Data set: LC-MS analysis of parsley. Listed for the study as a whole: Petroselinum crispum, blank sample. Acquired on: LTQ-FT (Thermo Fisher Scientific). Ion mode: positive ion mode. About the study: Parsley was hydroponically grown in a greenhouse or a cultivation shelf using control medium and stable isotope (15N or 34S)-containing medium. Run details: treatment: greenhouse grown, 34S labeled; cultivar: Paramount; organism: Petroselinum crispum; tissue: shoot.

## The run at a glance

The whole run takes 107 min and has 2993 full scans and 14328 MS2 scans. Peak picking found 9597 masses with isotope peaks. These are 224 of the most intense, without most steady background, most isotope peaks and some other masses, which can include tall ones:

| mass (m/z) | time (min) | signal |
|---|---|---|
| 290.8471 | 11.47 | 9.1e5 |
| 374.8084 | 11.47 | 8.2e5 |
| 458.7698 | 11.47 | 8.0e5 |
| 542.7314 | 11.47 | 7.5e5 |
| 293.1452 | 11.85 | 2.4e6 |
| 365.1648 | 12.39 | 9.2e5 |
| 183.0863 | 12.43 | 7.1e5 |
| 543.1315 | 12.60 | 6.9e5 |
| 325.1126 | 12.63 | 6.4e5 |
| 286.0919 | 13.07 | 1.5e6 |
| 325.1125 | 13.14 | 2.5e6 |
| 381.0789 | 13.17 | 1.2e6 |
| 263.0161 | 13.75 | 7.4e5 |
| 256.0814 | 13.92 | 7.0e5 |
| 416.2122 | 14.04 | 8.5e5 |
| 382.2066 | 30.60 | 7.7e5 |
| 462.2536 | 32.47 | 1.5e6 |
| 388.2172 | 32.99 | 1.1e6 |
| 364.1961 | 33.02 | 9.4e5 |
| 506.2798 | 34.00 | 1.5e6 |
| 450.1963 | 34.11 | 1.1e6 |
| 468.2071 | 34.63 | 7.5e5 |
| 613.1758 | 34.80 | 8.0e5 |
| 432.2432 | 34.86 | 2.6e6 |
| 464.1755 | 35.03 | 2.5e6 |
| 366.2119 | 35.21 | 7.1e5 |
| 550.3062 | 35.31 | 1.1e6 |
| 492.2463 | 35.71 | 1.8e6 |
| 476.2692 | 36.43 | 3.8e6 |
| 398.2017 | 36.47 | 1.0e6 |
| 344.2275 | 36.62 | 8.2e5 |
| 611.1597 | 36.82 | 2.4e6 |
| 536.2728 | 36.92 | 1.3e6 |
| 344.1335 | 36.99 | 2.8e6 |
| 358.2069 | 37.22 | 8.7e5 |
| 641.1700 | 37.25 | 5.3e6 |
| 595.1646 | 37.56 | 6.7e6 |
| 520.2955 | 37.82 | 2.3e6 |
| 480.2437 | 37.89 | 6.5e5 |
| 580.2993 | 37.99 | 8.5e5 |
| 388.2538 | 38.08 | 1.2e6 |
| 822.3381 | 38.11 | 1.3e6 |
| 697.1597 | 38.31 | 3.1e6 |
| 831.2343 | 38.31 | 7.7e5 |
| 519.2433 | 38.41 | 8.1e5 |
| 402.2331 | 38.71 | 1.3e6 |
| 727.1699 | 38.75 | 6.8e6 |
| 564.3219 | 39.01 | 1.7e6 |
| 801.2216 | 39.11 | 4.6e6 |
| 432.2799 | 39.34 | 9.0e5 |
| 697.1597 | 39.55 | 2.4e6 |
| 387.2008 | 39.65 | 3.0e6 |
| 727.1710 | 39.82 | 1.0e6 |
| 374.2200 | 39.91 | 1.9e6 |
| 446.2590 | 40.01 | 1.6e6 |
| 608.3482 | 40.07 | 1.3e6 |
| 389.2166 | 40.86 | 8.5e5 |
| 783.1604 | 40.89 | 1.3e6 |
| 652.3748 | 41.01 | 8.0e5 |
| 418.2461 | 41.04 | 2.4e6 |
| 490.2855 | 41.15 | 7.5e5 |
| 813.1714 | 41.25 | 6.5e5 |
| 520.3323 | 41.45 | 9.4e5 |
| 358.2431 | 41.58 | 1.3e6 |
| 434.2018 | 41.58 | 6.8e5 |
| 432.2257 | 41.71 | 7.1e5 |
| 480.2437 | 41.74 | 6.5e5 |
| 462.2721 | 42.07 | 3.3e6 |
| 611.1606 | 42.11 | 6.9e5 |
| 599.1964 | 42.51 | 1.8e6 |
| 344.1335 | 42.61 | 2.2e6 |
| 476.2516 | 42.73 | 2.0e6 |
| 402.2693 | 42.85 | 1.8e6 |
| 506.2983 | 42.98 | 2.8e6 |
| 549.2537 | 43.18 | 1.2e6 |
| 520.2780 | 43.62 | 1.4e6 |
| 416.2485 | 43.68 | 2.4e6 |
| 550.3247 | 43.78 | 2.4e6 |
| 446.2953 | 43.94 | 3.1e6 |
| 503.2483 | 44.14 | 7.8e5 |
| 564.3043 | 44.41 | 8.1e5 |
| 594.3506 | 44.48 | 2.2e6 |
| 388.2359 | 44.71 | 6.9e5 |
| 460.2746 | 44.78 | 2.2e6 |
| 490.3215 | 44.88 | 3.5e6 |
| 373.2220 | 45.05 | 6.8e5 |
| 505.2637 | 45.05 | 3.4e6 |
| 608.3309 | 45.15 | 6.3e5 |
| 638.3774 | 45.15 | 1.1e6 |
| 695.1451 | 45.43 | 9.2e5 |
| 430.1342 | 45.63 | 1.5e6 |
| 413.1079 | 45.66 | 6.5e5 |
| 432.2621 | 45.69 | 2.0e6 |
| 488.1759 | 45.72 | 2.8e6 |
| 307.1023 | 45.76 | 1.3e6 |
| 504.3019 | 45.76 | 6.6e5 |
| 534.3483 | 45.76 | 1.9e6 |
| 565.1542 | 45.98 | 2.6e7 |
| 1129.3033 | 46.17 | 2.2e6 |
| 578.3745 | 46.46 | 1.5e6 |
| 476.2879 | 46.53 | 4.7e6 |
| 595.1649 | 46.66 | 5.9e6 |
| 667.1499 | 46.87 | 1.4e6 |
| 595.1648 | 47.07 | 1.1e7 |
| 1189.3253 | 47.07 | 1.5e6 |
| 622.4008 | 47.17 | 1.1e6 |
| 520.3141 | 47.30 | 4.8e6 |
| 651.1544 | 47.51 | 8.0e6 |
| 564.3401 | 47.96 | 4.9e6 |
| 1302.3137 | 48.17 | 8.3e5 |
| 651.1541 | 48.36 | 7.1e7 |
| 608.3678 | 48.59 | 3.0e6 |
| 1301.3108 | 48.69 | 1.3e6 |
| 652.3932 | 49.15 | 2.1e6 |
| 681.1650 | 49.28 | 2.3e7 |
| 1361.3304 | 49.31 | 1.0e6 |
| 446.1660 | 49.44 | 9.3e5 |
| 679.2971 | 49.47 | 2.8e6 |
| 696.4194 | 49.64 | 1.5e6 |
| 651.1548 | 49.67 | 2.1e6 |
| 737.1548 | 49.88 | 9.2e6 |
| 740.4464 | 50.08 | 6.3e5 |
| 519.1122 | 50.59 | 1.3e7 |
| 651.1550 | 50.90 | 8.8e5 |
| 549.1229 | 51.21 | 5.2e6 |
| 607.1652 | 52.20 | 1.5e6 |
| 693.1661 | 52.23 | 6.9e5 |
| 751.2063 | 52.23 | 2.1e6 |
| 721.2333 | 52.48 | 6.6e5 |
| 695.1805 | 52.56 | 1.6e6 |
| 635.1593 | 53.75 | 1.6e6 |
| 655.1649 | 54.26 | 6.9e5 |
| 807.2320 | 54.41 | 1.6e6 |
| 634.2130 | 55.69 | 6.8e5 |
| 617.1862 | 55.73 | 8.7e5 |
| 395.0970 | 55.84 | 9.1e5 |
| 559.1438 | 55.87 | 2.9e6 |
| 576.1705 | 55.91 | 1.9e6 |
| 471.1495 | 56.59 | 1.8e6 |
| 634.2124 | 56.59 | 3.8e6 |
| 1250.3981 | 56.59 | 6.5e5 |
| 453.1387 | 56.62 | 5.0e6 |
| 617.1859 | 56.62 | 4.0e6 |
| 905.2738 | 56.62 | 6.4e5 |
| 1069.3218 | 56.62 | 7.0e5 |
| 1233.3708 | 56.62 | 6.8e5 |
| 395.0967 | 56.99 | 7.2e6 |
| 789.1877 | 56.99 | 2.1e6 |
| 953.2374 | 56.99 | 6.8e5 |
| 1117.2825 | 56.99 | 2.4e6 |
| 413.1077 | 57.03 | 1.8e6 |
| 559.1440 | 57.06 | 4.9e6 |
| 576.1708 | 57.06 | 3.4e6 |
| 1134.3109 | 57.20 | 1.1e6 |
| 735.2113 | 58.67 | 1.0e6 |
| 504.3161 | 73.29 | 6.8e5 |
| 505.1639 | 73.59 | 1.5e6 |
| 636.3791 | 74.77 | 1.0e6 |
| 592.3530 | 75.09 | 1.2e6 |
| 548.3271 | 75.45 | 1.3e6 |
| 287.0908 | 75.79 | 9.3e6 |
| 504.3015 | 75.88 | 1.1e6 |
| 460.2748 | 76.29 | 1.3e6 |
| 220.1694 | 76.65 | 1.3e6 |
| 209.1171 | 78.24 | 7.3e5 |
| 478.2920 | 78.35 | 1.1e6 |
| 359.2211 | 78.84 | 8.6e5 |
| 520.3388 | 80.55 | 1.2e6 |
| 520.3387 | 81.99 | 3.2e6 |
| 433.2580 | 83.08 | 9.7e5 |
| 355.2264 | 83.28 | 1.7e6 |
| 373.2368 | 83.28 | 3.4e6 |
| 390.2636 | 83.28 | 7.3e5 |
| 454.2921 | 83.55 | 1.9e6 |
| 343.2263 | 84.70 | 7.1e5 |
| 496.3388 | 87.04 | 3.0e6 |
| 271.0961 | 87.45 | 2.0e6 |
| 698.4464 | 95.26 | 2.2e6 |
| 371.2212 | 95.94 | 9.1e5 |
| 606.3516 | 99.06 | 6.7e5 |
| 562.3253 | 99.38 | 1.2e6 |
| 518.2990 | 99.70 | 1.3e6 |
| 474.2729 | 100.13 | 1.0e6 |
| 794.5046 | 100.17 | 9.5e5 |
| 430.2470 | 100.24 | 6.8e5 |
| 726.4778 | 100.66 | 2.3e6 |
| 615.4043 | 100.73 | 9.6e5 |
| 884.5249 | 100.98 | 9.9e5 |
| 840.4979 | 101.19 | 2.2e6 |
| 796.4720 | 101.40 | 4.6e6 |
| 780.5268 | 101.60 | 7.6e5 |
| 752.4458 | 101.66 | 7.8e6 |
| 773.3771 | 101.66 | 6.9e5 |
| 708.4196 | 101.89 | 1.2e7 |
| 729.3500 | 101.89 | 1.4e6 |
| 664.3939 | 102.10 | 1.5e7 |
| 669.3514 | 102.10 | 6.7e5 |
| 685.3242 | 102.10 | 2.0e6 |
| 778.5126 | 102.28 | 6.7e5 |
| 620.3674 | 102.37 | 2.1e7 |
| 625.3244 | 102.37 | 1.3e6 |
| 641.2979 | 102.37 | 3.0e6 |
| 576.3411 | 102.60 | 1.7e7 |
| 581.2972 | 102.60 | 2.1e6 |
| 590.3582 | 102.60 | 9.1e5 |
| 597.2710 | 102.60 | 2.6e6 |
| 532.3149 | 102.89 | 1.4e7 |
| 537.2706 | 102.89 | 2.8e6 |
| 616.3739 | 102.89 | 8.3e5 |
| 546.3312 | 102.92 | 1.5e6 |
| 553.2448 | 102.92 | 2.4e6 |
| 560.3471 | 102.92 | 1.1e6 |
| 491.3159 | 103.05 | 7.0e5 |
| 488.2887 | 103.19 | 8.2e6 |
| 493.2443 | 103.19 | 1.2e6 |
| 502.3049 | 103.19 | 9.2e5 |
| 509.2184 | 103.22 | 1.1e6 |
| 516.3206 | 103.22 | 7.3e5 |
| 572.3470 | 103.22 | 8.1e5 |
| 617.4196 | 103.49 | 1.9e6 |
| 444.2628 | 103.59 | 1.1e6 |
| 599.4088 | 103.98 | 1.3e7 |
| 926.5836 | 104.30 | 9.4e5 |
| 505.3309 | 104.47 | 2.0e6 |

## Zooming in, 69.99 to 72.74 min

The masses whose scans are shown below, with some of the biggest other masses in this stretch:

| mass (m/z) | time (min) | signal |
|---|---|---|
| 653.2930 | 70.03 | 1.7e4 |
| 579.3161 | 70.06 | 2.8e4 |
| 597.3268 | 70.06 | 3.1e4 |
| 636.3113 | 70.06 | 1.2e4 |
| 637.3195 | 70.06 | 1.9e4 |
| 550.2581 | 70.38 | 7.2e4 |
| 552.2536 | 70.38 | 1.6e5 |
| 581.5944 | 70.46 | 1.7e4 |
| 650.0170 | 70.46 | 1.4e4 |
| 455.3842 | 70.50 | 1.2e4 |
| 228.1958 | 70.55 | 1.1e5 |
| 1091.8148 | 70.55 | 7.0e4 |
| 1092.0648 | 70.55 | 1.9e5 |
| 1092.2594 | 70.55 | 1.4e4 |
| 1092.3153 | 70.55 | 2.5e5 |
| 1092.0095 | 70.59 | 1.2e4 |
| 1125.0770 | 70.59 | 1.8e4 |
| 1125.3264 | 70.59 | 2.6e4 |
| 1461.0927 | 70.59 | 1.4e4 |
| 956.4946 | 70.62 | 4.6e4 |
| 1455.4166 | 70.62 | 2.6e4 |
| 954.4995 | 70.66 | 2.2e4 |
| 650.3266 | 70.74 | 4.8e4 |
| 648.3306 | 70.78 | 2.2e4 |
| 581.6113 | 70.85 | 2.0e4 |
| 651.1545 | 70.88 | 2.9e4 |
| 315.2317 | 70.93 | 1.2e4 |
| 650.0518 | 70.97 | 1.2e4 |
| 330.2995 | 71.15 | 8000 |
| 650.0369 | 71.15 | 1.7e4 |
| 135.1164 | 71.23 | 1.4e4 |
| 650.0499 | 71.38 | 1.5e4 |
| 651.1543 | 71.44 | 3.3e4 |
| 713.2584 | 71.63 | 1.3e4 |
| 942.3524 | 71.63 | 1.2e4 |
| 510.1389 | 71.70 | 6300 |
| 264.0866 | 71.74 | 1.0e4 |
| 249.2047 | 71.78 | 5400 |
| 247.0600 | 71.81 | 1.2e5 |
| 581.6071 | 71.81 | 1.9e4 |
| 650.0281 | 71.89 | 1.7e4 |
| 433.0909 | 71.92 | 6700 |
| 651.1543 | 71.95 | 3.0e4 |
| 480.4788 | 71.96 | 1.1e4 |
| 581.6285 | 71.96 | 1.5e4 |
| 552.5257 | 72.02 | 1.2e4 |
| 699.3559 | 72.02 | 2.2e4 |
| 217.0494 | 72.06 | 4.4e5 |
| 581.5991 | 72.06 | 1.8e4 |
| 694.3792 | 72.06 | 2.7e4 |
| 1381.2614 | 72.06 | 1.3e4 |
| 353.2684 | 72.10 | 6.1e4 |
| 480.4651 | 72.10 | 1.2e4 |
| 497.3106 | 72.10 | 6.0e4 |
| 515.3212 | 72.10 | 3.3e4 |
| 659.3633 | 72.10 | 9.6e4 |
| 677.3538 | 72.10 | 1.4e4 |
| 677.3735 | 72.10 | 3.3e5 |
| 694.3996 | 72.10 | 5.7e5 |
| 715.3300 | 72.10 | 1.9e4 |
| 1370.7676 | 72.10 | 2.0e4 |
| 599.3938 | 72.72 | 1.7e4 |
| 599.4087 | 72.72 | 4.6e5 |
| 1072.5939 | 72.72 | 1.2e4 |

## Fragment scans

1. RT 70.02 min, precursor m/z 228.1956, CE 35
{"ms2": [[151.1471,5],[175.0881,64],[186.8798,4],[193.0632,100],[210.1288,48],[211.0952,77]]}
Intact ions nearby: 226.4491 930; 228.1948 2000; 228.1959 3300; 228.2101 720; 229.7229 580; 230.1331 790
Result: Tentative composition C13H26NO2+. This scan alone may not settle the call. Some main peaks are unassigned, so the spectrum may be mixed.

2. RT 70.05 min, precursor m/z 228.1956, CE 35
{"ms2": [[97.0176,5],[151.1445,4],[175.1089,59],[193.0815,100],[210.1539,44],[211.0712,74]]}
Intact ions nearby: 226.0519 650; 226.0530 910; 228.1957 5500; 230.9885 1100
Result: Tentative composition C13H26NO2+. Some main peaks are unassigned, so the spectrum may be mixed.

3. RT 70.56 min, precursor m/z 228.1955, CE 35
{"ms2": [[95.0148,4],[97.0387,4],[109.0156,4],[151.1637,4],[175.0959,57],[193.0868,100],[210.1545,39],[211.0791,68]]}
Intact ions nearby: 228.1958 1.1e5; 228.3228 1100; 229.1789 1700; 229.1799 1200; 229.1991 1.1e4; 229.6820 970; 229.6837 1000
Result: Tentative composition C13H26NO2+. Some main peaks are unassigned, so the spectrum may be mixed.

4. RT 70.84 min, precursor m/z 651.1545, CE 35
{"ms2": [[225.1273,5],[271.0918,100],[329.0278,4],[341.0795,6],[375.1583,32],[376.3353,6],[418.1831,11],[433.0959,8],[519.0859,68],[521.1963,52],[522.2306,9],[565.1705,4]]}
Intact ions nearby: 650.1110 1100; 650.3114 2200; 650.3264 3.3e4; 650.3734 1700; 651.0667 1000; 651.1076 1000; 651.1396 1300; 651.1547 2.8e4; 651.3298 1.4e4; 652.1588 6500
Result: Composition C29H31O17+; not identified further. This scan alone may not settle the call. Some main peaks are unassigned, so the spectrum may be mixed.

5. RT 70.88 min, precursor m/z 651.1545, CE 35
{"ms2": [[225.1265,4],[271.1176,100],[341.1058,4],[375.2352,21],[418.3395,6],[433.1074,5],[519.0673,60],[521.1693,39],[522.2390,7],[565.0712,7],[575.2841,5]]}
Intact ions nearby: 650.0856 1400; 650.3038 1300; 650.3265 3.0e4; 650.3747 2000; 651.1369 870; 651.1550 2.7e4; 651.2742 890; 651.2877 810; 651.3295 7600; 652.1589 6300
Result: Composition C29H31O17+; not identified further. This scan alone may not settle the call.

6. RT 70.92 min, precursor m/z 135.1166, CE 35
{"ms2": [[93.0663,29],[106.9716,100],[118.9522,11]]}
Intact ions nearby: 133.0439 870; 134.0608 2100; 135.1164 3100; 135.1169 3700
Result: Composition C10H15+; not identified further. This scan alone may not settle the call. Some main peaks are unassigned, so the spectrum may be mixed.

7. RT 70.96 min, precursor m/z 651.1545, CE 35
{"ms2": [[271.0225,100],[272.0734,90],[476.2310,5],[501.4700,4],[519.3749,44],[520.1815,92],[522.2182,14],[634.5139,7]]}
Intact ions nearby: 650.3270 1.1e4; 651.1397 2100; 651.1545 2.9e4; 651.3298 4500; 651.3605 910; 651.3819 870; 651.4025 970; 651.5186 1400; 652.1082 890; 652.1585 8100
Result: Composition C29H31O17+; not identified further. This scan alone may not settle the call. Estimated probability 0.98.

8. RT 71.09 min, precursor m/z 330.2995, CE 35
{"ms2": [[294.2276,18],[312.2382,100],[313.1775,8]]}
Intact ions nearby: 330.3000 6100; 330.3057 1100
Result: Tentative composition C19H40NO3+. This scan alone may not settle the call. Some main peaks are unassigned, so the spectrum may be mixed.

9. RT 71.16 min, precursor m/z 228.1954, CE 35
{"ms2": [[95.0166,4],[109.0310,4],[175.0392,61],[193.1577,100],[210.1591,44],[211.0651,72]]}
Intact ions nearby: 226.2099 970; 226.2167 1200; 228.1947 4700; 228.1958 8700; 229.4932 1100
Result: Tentative composition C13H26NO2+. Some main peaks are unassigned, so the spectrum may be mixed.

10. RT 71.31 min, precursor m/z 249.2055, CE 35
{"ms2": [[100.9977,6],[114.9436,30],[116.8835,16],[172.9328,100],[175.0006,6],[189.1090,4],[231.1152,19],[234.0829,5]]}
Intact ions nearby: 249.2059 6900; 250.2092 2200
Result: Composition C13H29O4+; not identified further. This scan alone may not settle the call. Some main peaks are unassigned, so the spectrum may be mixed.

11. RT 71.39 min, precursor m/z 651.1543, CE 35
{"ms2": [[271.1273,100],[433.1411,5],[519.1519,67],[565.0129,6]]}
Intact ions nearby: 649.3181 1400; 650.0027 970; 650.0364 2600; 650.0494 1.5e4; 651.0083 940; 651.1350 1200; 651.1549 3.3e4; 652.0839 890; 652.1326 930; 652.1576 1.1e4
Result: Composition C29H31O17+; not identified further. This scan alone may not settle the call. Some main peaks are unassigned, so the spectrum may be mixed.

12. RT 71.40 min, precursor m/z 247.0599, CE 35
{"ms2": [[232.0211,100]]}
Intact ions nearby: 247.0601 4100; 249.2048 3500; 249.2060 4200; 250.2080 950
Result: Composition C13H11O5+; not identified further. This scan alone may not settle the call. Some main peaks are unassigned, so the spectrum may be mixed.

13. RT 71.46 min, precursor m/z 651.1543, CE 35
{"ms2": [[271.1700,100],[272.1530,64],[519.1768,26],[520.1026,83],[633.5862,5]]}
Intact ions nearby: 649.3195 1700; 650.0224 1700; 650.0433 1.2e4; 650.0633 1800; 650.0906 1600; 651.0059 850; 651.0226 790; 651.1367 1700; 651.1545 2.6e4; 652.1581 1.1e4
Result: Composition C29H31O17+; not identified further. This scan alone may not settle the call.

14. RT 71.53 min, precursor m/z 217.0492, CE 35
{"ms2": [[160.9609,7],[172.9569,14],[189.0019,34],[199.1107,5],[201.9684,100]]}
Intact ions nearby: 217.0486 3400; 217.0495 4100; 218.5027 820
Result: Composition C12H9O4+; not identified further. This scan alone may not settle the call. Some main peaks are unassigned, so the spectrum may be mixed.

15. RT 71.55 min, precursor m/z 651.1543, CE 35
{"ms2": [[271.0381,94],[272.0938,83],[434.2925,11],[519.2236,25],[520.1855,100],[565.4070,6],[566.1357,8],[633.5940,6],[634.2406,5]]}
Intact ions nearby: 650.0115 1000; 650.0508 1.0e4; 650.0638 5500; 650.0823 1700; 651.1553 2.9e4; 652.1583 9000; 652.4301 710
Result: Composition C29H31O17+; not identified further. This scan alone may not settle the call. Some main peaks are unassigned, so the spectrum may be mixed.

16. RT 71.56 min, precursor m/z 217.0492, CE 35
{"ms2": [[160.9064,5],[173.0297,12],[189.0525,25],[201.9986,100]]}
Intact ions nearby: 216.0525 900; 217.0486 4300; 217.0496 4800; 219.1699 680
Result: Composition C12H9O4+; not identified further. This scan alone may not settle the call. Some main peaks are unassigned, so the spectrum may be mixed.

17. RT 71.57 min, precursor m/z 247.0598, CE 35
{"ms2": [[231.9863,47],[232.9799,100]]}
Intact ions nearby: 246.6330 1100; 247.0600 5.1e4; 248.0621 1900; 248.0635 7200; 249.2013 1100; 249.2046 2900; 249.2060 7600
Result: Composition C13H11O5+; not identified further. This scan alone may not settle the call. Some main peaks are unassigned, so the spectrum may be mixed.

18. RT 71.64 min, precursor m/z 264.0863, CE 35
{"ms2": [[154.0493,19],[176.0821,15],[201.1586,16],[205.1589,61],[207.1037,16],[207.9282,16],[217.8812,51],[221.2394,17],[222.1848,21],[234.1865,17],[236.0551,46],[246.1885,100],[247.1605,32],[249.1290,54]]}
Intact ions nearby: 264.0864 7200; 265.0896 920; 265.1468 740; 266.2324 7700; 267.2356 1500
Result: Composition C13H14NO5+; not identified further. Another ion of the same compound would help confirm this. Some main peaks are unassigned, so the spectrum may be mixed.

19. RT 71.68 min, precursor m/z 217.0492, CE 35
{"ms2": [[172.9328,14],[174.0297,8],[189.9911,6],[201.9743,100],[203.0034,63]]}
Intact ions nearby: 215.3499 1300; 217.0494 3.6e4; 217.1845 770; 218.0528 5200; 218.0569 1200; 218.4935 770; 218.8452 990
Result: Composition C12H9O4+; not identified further. This scan alone may not settle the call. Some main peaks are unassigned, so the spectrum may be mixed.

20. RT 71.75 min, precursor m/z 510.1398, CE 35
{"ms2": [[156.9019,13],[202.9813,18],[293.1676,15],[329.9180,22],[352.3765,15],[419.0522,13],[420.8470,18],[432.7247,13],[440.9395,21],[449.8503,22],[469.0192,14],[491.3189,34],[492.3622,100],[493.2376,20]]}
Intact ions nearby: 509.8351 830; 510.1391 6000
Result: Tentative composition C26H24NO10+. Another ion of the same compound would help confirm this. Some main peaks are unassigned, so the spectrum may be mixed.

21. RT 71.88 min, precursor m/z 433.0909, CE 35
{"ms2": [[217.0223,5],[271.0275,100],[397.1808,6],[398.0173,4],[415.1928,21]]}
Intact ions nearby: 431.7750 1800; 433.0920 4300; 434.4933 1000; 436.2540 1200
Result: Tentative composition C24H17O8+. Another ion of the same compound would help confirm this. Some main peaks are unassigned, so the spectrum may be mixed.

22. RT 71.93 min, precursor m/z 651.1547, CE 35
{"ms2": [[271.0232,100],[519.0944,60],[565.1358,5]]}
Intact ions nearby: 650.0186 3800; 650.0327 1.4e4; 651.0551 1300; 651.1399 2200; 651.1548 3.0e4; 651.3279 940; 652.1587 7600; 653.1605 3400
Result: Composition C29H31O17+; not identified further. This scan alone may not settle the call. Estimated probability 0.97.
Annotated peaks:
  519.0944 = C27H19O11+

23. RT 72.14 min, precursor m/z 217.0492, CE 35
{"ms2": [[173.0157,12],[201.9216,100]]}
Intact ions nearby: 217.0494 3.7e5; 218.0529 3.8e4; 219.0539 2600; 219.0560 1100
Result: Composition C12H9O4+; not identified further. This scan alone may not settle the call. Some main peaks are unassigned, so the spectrum may be mixed.

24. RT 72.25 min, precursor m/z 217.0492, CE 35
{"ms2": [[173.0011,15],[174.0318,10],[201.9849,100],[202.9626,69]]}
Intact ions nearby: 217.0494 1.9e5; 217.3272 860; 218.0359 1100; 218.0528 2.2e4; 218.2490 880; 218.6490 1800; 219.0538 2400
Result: Composition C12H9O4+; not identified further. This scan alone may not settle the call. Some main peaks are unassigned, so the spectrum may be mixed.

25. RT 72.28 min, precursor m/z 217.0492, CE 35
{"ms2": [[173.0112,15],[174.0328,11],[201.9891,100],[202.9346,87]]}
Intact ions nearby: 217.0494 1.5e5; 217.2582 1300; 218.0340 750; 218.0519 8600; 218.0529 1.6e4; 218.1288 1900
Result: Composition C12H9O4+; not identified further. This scan alone may not settle the call. Some main peaks are unassigned, so the spectrum may be mixed.

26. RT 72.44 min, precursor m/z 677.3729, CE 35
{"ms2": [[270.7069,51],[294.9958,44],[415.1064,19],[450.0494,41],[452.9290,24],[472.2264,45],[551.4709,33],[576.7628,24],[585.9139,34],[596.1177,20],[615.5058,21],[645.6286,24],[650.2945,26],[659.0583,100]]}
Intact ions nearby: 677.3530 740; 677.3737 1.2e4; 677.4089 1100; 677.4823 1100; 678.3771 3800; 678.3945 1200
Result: Tentative composition C33H57O14+. Another ion of the same compound would help confirm this. Some main peaks are unassigned, so the spectrum may be mixed.

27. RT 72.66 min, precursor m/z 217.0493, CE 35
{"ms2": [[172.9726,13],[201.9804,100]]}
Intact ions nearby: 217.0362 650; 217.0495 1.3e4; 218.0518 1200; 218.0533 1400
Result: Composition C12H9O4+; not identified further. This scan alone may not settle the call. Some main peaks are unassigned, so the spectrum may be mixed.

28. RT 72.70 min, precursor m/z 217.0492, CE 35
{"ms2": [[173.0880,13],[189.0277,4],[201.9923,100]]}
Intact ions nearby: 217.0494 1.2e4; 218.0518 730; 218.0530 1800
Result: Composition C12H9O4+; not identified further. This scan alone may not settle the call. Some main peaks are unassigned, so the spectrum may be mixed.

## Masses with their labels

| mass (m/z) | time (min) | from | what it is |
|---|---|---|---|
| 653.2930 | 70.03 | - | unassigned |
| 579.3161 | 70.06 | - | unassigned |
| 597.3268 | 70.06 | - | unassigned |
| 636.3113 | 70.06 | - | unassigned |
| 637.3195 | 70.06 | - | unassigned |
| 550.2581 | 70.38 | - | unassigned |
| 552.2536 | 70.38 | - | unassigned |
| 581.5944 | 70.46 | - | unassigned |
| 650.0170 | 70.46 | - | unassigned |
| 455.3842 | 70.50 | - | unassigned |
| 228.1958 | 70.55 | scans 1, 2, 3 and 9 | tentatively C13H26NO2+ (the spectrum may be mixed) |
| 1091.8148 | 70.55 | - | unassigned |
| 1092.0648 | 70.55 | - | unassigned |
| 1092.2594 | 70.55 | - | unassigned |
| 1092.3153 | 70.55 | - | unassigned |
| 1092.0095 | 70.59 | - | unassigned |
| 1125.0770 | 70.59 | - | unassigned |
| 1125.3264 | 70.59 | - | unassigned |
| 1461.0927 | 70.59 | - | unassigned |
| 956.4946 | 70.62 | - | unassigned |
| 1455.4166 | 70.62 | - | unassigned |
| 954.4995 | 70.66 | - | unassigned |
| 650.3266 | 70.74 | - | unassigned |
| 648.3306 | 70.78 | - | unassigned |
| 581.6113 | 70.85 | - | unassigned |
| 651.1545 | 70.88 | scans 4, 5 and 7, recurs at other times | probably C29H31O17+ (the spectrum may be mixed) (perhaps background, or a peak's tail) |
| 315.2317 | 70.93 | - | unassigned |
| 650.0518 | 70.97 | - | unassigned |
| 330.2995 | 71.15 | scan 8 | tentatively C19H40NO3+ (the spectrum may be mixed) |
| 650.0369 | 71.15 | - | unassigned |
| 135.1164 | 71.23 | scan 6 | probably C10H15+ (the spectrum may be mixed) |
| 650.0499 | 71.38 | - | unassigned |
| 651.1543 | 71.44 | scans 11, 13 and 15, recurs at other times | probably C29H31O17+ (the spectrum may be mixed) (perhaps background, or a peak's tail) |
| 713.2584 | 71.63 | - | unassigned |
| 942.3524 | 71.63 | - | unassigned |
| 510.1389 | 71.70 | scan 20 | tentatively C26H24NO10+ (the spectrum may be mixed) |
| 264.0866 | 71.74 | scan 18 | probably C13H14NO5+ (the spectrum may be mixed) |
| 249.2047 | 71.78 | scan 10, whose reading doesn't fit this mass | unassigned |
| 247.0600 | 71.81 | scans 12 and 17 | probably C13H11O5+ (the spectrum may be mixed) |
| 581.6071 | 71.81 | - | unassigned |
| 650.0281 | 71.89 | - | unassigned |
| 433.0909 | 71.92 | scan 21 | tentatively C24H17O8+ (the spectrum may be mixed) |
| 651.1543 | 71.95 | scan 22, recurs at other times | probably C29H31O17+ (perhaps background, or a peak's tail) |
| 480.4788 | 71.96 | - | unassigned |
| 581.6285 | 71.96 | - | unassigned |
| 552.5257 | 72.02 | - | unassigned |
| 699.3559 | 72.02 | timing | probably [M+Na]+ of the molecule that gives 677.3735 (tentatively C33H56O14) |
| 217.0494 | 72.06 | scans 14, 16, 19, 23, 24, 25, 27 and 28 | probably C12H9O4+ (the spectrum may be mixed) |
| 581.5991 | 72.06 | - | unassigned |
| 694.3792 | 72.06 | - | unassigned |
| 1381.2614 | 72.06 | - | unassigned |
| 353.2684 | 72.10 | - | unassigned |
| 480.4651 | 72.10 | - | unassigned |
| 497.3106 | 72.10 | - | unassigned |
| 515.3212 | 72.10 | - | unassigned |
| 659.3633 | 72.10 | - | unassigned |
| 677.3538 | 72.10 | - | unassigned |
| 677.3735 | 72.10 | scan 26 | tentatively C33H57O14+ (the spectrum may be mixed), which with 699.3559, 694.3996, 715.3300 and 1370.7676 fits [M+H]+ of C33H56O14 |
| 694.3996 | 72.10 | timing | probably [M+NH4]+ of the molecule that gives 677.3735 (tentatively C33H56O14) |
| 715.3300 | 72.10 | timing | probably [M+K]+ of the molecule that gives 677.3735 (tentatively C33H56O14) |
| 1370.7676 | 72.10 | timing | probably [2M+NH4]+ of the molecule that gives 677.3735 (tentatively C33H56O14) |
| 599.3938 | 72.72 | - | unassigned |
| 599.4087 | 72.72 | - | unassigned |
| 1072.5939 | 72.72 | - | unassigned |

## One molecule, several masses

- At 72.10 min, 5 masses probably come from one molecule, C33H56O14: 677.3735 [M+H]+, 699.3559 [M+Na]+, 694.3996 [M+NH4]+, 715.3300 [M+K]+ and 1370.7676 [2M+NH4]+.